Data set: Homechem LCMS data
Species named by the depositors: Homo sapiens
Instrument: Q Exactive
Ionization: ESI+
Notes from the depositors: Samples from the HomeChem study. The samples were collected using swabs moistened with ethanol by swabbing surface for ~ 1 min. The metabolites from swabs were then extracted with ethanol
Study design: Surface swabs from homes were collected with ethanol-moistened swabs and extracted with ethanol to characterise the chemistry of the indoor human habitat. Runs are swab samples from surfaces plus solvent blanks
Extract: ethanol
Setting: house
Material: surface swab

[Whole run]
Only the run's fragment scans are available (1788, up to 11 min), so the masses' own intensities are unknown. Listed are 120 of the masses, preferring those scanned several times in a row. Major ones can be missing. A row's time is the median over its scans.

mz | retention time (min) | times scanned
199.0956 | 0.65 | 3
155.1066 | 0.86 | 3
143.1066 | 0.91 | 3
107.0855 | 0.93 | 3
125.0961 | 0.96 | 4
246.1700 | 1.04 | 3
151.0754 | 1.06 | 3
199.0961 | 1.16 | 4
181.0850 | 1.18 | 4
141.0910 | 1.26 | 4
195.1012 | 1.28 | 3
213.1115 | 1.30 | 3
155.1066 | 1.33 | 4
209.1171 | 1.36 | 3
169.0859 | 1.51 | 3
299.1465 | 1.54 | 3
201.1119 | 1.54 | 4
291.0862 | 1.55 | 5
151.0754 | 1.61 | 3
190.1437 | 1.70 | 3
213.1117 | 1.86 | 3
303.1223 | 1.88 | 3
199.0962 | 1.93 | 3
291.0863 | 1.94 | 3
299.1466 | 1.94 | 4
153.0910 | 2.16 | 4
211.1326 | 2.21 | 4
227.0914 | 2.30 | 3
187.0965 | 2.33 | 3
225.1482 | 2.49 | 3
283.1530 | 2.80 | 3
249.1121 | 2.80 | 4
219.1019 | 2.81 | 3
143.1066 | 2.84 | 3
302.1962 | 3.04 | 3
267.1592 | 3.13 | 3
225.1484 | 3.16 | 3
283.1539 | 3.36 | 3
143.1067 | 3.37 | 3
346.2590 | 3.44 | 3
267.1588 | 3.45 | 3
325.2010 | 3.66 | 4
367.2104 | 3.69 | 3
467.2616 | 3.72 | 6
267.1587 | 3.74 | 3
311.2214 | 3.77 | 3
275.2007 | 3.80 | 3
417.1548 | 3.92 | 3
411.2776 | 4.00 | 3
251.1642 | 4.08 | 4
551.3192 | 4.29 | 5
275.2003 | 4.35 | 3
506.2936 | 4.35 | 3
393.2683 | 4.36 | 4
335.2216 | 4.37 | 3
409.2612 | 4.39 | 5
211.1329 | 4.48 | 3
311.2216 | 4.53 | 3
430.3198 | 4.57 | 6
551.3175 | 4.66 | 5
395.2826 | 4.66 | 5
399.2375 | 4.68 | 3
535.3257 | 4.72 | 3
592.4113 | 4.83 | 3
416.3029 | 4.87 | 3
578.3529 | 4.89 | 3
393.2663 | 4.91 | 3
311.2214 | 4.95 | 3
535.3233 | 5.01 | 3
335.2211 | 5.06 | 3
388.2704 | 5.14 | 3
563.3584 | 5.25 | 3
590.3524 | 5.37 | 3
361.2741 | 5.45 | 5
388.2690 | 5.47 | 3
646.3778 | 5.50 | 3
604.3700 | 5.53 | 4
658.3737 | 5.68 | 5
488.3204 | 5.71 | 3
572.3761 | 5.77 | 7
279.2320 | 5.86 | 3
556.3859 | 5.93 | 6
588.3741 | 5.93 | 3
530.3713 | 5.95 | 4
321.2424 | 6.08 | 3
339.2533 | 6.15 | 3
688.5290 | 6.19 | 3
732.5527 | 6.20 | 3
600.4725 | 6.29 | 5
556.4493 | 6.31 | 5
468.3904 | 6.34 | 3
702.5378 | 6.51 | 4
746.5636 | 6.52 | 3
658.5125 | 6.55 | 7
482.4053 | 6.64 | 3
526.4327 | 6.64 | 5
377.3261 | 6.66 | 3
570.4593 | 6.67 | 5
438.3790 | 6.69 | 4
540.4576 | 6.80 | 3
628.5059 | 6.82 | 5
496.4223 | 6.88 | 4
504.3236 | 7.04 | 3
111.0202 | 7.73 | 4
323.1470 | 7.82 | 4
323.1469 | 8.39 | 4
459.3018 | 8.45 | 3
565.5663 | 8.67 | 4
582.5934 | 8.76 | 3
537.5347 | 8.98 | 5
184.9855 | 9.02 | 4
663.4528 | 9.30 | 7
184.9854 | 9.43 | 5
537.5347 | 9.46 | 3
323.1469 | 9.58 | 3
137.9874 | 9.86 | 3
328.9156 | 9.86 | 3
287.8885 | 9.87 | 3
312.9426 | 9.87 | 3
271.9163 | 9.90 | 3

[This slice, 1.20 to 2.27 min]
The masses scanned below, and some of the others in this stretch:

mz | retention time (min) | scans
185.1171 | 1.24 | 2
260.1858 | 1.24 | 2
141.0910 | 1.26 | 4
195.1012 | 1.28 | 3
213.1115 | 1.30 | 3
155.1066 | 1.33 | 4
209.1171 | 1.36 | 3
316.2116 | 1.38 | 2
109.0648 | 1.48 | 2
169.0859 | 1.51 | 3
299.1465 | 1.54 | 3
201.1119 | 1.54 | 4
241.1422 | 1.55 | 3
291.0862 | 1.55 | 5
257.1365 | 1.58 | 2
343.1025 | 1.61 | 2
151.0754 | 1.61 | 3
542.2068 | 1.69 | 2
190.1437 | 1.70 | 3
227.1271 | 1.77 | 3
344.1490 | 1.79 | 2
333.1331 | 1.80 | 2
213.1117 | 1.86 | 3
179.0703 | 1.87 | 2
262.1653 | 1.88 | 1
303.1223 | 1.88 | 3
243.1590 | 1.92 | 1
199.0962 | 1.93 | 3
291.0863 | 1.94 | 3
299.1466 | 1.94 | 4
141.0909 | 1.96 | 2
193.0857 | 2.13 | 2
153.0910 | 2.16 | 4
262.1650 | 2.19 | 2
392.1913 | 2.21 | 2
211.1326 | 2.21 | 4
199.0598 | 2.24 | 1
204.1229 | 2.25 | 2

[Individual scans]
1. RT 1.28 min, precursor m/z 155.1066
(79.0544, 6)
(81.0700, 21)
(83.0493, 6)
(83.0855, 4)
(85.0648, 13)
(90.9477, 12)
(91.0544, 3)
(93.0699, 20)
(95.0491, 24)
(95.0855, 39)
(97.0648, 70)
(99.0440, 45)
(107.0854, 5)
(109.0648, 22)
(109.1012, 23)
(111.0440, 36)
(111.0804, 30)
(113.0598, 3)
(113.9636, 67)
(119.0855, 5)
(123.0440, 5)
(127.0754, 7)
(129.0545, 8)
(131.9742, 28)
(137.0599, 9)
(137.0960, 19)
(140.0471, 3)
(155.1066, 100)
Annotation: Ion C9H15O2+, likely [M+H]+ of C9H14O2; structure open. Estimated probability 0.85.
Peak assignments: 79.0544 C6H7+ (C3H8O2 lost); 81.0700 C6H9+ (C3H6O2 lost); 83.0493 C5H7O+ (C4H8O lost); 83.0855 C6H11+ (C3H4O2 lost); 85.0648 C5H9O+ (C4H6O lost); 91.0544 C7H7+; 93.0699 C7H9+ (C2H6O2 lost); 95.0491 C6H7O+ (C3H8O lost); 95.0855 C7H11+ (C2H4O2 lost); 97.0648 C6H9O+ (C3H6O lost); 99.0440 C5H7O2+ (C4H8 lost); 107.0854 C8H11+ (CH4O2 lost); 109.0648 C7H9O+ (C2H6O lost); 109.1012 C8H13+ (CH2O2 lost); 111.0440 C6H7O2+ (C3H8 lost); 111.0804 C7H11O+ (C2H4O lost); 113.0598 C6H9O2+ (C3H6 lost); 119.0855 C9H11+ (2 H2O lost); 127.0754 C7H11O2+ (C2H4 lost); 137.0960 C9H13O+ (H2O lost); 155.1066 C9H15O2+ (precursor)

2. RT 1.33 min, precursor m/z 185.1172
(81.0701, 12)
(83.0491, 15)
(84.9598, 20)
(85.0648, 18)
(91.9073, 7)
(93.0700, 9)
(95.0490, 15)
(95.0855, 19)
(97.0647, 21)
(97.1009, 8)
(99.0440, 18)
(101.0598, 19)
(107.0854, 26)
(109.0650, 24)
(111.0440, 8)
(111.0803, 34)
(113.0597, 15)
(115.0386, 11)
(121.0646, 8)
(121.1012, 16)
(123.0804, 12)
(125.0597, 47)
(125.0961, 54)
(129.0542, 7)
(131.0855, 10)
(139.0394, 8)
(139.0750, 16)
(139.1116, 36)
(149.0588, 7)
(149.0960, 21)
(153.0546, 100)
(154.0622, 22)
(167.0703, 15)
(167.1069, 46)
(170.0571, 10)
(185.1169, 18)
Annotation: Ion C10H17O3+, likely [M+H]+ of C10H16O3; structure open. Estimated probability 0.76.
Peak assignments: 81.0701 C6H9+; 83.0491 C5H7O+; 85.0648 C5H9O+; 93.0700 C7H9+ (C3H8O3 lost); 95.0490 C6H7O+ (C4H10O2 lost); 95.0855 C7H11+ (C3H6O3 lost); 97.0647 C6H9O+ (C4H8O2 lost); 97.1009 C7H13+ (C3H4O3 lost); 99.0440 C5H7O2+ (C5H10O lost); 101.0598 C5H9O2+ (C5H8O lost); 107.0854 C8H11+ (C2H6O3 lost); 109.0650 C7H9O+ (C3H8O2 lost); 111.0440 C6H7O2+ (C4H10O lost); 111.0803 C7H11O+ (C3H6O2 lost); 113.0597 C6H9O2+ (C4H8O lost); 115.0386 C5H7O3+ (C5H10 lost); 121.0646 C8H9O+; 125.0597 C7H9O2+ (C3H8O lost); 129.0542 C6H9O3+ (C4H8 lost); 131.0855 C10H11+ (3 H2O lost); 139.0750 C8H11O2+ (C2H6O lost); 139.1116 C9H15O+ (CH2O2 lost); 149.0960 C10H13O+ (2 H2O lost); 167.1069 C10H15O2+ (H2O lost); 185.1169 C10H17O3+ (precursor)

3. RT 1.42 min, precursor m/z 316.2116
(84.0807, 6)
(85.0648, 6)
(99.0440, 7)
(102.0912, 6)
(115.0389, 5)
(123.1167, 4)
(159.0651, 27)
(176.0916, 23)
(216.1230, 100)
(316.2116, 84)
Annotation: [M+H]+ of C16H29NO5; best candidate, uncertain: COC(=O)CCC(=O)OCCN1C(C)(C)CC(O)CC1(C)C. Estimated probability 0.66.
Structure candidates for C16H29NO5 [M+H]+, most likely first: COC(=O)CCC(=O)OCCN1C(C)(C)CC(O)CC1(C)C 0.66; C=C(CC(=O)OC)OOCCN1C(C)(C)CC(O)CC1(C)C 0.06; COC(=O)CCC(=O)OCCN1C(C)(C)CCC(O)C1(C)C 0.03; none of these 0.25
Peak assignments: 84.0807 C5H10N+; 85.0648 C5H9O+; 99.0440 C5H7O2+; 102.0912 C5H12NO+; 115.0389 C5H7O3+; 123.1167 C9H15+; 159.0651 C7H11O4+; 176.0916 C7H14NO4+; 216.1230 C10H18NO4+; 316.2116 C16H30NO5+ (precursor)

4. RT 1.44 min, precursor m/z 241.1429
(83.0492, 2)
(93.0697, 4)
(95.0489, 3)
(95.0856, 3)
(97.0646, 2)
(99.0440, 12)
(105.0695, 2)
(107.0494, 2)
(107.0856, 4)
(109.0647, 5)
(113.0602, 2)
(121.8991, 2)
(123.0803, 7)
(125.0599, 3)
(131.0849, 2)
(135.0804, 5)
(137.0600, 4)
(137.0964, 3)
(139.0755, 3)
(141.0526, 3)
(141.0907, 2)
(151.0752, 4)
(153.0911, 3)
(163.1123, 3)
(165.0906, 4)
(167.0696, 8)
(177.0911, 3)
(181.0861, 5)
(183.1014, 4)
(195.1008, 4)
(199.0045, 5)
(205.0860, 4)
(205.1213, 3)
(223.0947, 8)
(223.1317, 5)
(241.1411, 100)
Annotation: Precursor loses H2O to 223.1317, 2 H2O to 205.1213, C2H6O to 195.1008, C6H10O4 to 95.0856. Fragments with one fitting formula: 163.1123 C11H15O+, 153.0911 C9H13O2+, 141.0907 C8H13O2+, 139.0755 C8H11O2+, 137.0964 C9H13O+, 137.0600 C8H9O2+, 125.0599 C7H9O2+, 113.0602 C6H9O2+, 109.0647 C7H9O+, 107.0856 C8H11+, 107.0494 C7H7O+, 105.0695 C8H9+, 99.0440 C5H7O2+, 97.0646 C6H9O+, 95.0856 C7H11+, 95.0489 C6H7O+, 93.0697 C7H9+, 83.0492 C5H7O+. No formula scored well. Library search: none.

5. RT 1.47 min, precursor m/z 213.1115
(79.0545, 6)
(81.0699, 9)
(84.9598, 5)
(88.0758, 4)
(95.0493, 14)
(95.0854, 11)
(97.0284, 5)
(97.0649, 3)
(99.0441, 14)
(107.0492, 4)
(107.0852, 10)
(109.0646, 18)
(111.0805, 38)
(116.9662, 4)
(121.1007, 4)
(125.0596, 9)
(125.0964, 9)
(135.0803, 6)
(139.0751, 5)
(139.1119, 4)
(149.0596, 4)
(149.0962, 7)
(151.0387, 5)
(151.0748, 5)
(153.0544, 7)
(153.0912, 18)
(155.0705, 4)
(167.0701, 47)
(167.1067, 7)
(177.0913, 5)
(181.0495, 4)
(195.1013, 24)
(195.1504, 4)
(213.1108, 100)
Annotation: Best ion formula, uncertain: C11H17O4+. A better scan would help confirm this. Estimated probability 0.76.
Peak assignments: 79.0545 C6H7+; 81.0699 C6H9+; 95.0493 C6H7O+; 95.0854 C7H11+; 97.0284 C5H5O2+; 97.0649 C6H9O+; 99.0441 C5H7O2+; 107.0492 C7H7O+; 107.0852 C8H11+; 109.0646 C7H9O+; 111.0805 C7H11O+; 125.0596 C7H9O2+ (C4H8O2 lost); 139.0751 C8H11O2+ (C3H6O2 lost); 139.1119 C9H15O+ (C2H2O3 lost); 149.0596 C9H9O2+; 149.0962 C10H13O+ (CH2O2 + H2O lost); 151.0387 C8H7O3+; 151.0748 C9H11O2+ (C2H6O2 lost); 153.0544 C8H9O3+ (C3H8O lost); 153.0912 C9H13O2+ (C2H4O2 lost); 155.0705 C8H11O3+ (C3H6O lost); 167.0701 C9H11O3+ (C2H6O lost); 167.1067 C10H15O2+ (CH2O2 lost); 177.0913 C11H13O2+ (2 H2O lost); 195.1013 C11H15O3+ (H2O lost); 213.1108 C11H17O4+ (precursor)

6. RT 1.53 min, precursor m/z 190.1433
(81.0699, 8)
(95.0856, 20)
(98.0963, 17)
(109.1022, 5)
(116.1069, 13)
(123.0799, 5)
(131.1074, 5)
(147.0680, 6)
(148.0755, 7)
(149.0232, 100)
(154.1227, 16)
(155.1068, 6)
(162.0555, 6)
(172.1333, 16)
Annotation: Best ion formula, uncertain: C9H20NO3+. A better scan would help confirm this.

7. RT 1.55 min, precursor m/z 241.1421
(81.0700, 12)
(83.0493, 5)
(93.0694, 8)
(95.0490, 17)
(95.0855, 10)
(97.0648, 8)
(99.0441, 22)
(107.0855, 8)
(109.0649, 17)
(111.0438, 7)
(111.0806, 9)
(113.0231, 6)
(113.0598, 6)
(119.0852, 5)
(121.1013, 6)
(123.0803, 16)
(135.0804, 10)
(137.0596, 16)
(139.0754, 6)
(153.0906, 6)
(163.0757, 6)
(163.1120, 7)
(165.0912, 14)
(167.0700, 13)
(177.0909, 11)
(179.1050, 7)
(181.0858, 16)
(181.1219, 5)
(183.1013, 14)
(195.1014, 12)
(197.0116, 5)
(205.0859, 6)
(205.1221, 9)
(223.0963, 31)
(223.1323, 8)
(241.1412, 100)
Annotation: Precursor loses H2O to 223.1323, 2 H2O to 205.1221, C2H4O2 to 181.1219. Fragments with one fitting formula: 165.0912 C10H13O2+, 163.1120 C11H15O+, 119.0852 C9H11+, 113.0598 C6H9O2+, 113.0231 C5H5O3+, 111.0806 C7H11O+, 111.0438 C6H7O2+, 109.0649 C7H9O+, 107.0855 C8H11+, 99.0441 C5H7O2+, 97.0648 C6H9O+, 95.0855 C7H11+, 95.0490 C6H7O+, 93.0694 C7H9+, 83.0493 C5H7O+, 81.0700 C6H9+. No formula scored well. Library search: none.

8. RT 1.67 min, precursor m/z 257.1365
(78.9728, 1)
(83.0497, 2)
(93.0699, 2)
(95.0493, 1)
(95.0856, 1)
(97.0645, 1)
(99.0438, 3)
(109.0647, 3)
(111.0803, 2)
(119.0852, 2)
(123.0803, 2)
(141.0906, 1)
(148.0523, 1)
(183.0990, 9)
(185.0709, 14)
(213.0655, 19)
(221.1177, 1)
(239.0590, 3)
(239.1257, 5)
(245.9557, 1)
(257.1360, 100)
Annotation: Best ion formula, uncertain: C11H22NaO5+. A better scan would help confirm this.

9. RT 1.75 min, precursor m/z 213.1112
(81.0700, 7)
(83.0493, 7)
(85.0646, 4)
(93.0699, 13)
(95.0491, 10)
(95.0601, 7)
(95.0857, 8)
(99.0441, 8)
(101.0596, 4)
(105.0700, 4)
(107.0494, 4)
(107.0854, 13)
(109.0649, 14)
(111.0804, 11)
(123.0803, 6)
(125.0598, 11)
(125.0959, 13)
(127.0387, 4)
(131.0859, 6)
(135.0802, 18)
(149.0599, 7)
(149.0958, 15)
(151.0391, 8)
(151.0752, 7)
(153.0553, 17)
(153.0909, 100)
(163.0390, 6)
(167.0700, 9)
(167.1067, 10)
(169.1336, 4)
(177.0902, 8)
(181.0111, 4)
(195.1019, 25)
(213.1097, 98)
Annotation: Precursor loses CH2O2 to 167.1067, C2H4O2 to 153.0909, CH2O2 + H2O to 149.0958. Fragments with one fitting formula: 167.1067 C10H15O2+, 149.0958 C10H13O+, 125.0598 C7H9O2+, 111.0804 C7H11O+, 109.0649 C7H9O+, 107.0854 C8H11+, 99.0441 C5H7O2+, 95.0857 C7H11+, 95.0601 C5H7N2+, 95.0491 C6H7O+, 93.0699 C7H9+, 83.0493 C5H7O+, 81.0700 C6H9+. No formula scored well. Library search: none.

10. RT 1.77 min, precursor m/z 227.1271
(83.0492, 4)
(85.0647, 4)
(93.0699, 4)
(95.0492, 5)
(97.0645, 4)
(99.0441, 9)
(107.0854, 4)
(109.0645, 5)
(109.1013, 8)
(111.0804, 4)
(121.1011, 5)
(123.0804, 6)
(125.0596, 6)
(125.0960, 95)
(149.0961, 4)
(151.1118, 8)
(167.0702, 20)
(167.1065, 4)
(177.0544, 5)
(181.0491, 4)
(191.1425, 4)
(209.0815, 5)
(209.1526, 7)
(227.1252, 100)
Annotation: Fragments with one fitting formula: 151.1118 C10H15O+, 125.0596 C7H9O2+, 109.1013 C8H13+, 99.0441 C5H7O2+, 95.0492 C6H7O+. Formula candidates: C12H19O4+, score 0.23. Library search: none.

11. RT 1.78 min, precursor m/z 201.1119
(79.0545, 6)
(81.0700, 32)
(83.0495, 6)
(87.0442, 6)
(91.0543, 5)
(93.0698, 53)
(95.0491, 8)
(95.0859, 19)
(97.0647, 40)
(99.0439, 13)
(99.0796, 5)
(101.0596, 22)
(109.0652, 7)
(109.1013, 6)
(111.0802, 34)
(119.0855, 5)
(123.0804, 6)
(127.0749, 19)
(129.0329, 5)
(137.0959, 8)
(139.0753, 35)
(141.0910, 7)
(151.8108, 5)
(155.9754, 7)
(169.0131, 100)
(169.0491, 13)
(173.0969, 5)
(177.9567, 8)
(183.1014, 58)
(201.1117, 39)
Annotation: Composition C10H17O4+; not identified further. A better scan would help confirm this. Estimated probability 0.97.
Peak assignments: 79.0545 C6H7+; 81.0700 C6H9+; 83.0495 C5H7O+; 87.0442 C4H7O2+; 91.0543 C7H7+; 93.0698 C7H9+; 95.0491 C6H7O+; 95.0859 C7H11+; 97.0647 C6H9O+; 99.0439 C5H7O2+; 99.0796 C6H11O+; 101.0596 C5H9O2+; 109.0652 C7H9O+ (C3H8O3 lost); 109.1013 C8H13+ (C2H4O4 lost); 111.0802 C7H11O+ (C3H6O3 lost); 119.0855 C9H11+; 127.0749 C7H11O2+ (C3H6O2 lost); 137.0959 C9H13O+ (CH2O2 + H2O lost); 139.0753 C8H11O2+ (C2H6O2 lost); 141.0910 C8H13O2+ (C2H4O2 lost); 183.1014 C10H15O3+ (H2O lost); 201.1117 C10H17O4+ (precursor)

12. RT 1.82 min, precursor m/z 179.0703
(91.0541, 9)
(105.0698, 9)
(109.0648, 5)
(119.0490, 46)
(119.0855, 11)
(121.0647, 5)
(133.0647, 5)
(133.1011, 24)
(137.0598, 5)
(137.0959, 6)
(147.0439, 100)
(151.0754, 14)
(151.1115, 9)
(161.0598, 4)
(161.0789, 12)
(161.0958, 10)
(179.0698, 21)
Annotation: Tentatively Methyl 4-hydroxycinnamate, COC(=O)C=Cc1ccc(O)cc1 or a related isomer (C10H10O3, [M+H]+). Estimated probability 0.54.
Structure candidates for C10H10O3 [M+H]+, most likely first: Methyl 4-hydroxycinnamate, COC(=O)C=Cc1ccc(O)cc1 0.34; Coniferyl aldehyde, COc1cc(C=CC=O)ccc1O 0.07; none of these 0.59
Peak assignments: 91.0541 C7H7+ (C3H4O3 lost); 105.0698 C8H9+ (C2H2O3 lost); 109.0648 C7H9O+ (C3H2O2 lost); 119.0490 C8H7O+ (C2H4O2 lost); 121.0647 C8H9O+ (C2H2O2 lost); 133.0647 C9H9O+ (CH2O2 lost); 137.0598 C8H9O2+ (C2H2O lost); 147.0439 C9H7O2+ (CH4O lost); 151.0754 C9H11O2+ (CO lost); 161.0598 C10H9O2+ (H2O lost); 179.0698 C10H11O3+ (precursor)

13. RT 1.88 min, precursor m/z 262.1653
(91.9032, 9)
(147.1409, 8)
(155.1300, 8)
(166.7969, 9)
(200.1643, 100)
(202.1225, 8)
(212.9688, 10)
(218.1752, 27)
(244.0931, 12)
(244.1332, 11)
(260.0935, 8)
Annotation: Composition C12H24NO5+; not identified further. A better scan would help confirm this. Estimated probability 0.96.
Peak assignments: 200.1643 C11H22NO2+ (CH2O3 lost); 218.1752 C11H24NO3+ (CO2 lost)

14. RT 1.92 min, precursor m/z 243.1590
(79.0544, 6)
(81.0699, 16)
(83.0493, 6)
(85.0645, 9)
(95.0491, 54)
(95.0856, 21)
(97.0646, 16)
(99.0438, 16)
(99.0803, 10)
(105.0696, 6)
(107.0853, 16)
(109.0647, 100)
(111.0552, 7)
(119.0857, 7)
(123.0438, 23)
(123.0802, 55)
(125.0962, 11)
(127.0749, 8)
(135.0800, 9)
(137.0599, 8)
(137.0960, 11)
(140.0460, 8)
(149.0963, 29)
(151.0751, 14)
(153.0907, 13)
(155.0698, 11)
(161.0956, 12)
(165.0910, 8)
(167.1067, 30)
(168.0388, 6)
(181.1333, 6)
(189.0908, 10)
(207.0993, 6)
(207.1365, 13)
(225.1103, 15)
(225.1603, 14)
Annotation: Ion C13H23O4+, likely [M+H]+ of C13H22O4; structure open. Estimated probability 0.80.
Peak assignments: 79.0544 C6H7+; 81.0699 C6H9+; 83.0493 C5H7O+; 85.0645 C5H9O+; 95.0491 C6H7O+; 95.0856 C7H11+; 97.0646 C6H9O+; 99.0438 C5H7O2+; 99.0803 C6H11O+; 105.0696 C8H9+; 107.0853 C8H11+; 109.0647 C7H9O+; 119.0857 C9H11+; 123.0438 C7H7O2+; 127.0749 C7H11O2+; 137.0960 C9H13O+; 149.0963 C10H13O+; 153.0907 C9H13O2+ (C4H10O2 lost); 155.0698 C8H11O3+ (C5H12O lost); 161.0956 C11H13O+; 165.0910 C10H13O2+; 167.1067 C10H15O2+ (C3H8O2 lost)

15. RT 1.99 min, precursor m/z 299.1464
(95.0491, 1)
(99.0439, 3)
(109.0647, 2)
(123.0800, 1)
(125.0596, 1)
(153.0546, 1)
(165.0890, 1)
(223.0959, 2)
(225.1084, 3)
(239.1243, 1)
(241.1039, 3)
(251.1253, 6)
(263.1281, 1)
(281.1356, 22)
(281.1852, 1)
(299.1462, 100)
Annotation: Ion C13H24NaO6+, likely [M+Na]+ of C13H24O6; structure open. Estimated probability 0.88.
Peak assignments: 95.0491 C6H7O+; 99.0439 C5H7O2+; 109.0647 C7H9O+; 125.0596 C7H9O2+; 153.0546 C8H9O3+; 165.0890 C8H14NaO2+; 239.1243 C11H20NaO4+ (C2H4O2 lost); 241.1039 C10H18NaO5+ (C3H6O lost); 251.1253 C12H20NaO4+ (CH4O2 lost); 281.1356 C13H22NaO5+ (H2O lost); 299.1462 C13H24NaO6+ (precursor)

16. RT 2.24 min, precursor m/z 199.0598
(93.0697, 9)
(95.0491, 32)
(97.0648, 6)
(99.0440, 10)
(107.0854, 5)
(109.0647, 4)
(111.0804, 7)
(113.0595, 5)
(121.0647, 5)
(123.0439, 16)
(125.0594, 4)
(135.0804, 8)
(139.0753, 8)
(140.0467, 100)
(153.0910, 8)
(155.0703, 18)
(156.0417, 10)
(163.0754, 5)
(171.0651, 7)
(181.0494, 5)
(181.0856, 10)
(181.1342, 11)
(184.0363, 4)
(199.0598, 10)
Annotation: Likely Syringic acid, COc1cc(C(=O)O)cc(OC)c1O or a close isomer (C9H10O5, [M+H]+). Estimated probability 0.73.
Structure candidates for C9H10O5 [M+H]+, most likely first: Syringic acid, COc1cc(C(=O)O)cc(OC)c1O 0.37; none of these 0.63
Peak assignments: 93.0697 C7H9+; 95.0491 C6H7O+; 97.0648 C6H9O+; 99.0440 C5H7O2+; 109.0647 C7H9O+ (C2H2O4 lost); 111.0804 C7H11O+ (C2O4 lost); 113.0595 C6H9O2+ (C3H2O3 lost); 121.0647 C8H9O+ (CH2O4 lost); 123.0439 C7H7O2+ (C2H4O3 lost); 125.0594 C7H9O2+ (C2H2O3 lost); 140.0467 C7H8O3+•; 155.0703 C8H11O3+ (CO2 lost); 171.0651 C8H11O4+ (CO lost); 181.0494 C9H9O4+ (H2O lost); 199.0598 C9H11O5+ (precursor)

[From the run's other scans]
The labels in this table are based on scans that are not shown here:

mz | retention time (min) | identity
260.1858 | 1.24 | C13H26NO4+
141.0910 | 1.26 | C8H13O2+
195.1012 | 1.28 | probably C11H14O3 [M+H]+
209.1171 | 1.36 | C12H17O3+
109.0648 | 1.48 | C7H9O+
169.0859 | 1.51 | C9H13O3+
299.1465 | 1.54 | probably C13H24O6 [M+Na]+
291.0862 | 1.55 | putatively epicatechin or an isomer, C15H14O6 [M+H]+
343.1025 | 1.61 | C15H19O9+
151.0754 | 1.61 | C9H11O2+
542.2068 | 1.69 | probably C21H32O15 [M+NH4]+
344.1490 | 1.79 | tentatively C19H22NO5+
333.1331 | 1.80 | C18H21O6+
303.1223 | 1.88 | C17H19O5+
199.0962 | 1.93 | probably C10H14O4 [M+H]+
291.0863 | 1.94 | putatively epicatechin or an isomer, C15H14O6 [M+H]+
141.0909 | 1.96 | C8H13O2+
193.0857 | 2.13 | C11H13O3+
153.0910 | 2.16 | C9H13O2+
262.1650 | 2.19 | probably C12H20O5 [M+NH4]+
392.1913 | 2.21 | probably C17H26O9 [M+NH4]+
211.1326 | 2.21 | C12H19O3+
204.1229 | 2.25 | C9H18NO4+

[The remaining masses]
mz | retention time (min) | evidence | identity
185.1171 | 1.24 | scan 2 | probably C10H16O3 [M+H]+
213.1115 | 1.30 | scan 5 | tentatively C11H17O4+
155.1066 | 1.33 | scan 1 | probably C9H14O2 [M+H]+
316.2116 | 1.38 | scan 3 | tentatively COC(=O)CCC(=O)OCCN1C(C)(C)CC(O)CC1(C)C, C16H29NO5 [M+H]+, usually a lab contaminant
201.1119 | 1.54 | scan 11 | probably C10H17O4+
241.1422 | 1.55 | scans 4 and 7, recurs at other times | not assigned (perhaps background, or a peak's tail)
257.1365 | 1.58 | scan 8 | tentatively C11H22NaO5+
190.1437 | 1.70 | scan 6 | tentatively C9H20NO3+
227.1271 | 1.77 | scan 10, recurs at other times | not assigned (perhaps background, or a peak's tail)
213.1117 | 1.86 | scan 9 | not assigned
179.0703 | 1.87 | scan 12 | tentatively Methyl 4-hydroxycinnamate or an isomer, C10H10O3 [M+H]+
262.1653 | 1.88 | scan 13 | probably C12H24NO5+
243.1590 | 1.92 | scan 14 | probably C13H22O4 [M+H]+
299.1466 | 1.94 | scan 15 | probably C13H24O6 [M+Na]+
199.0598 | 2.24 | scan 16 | likely Syringic acid or an isomer, C9H10O5 [M+H]+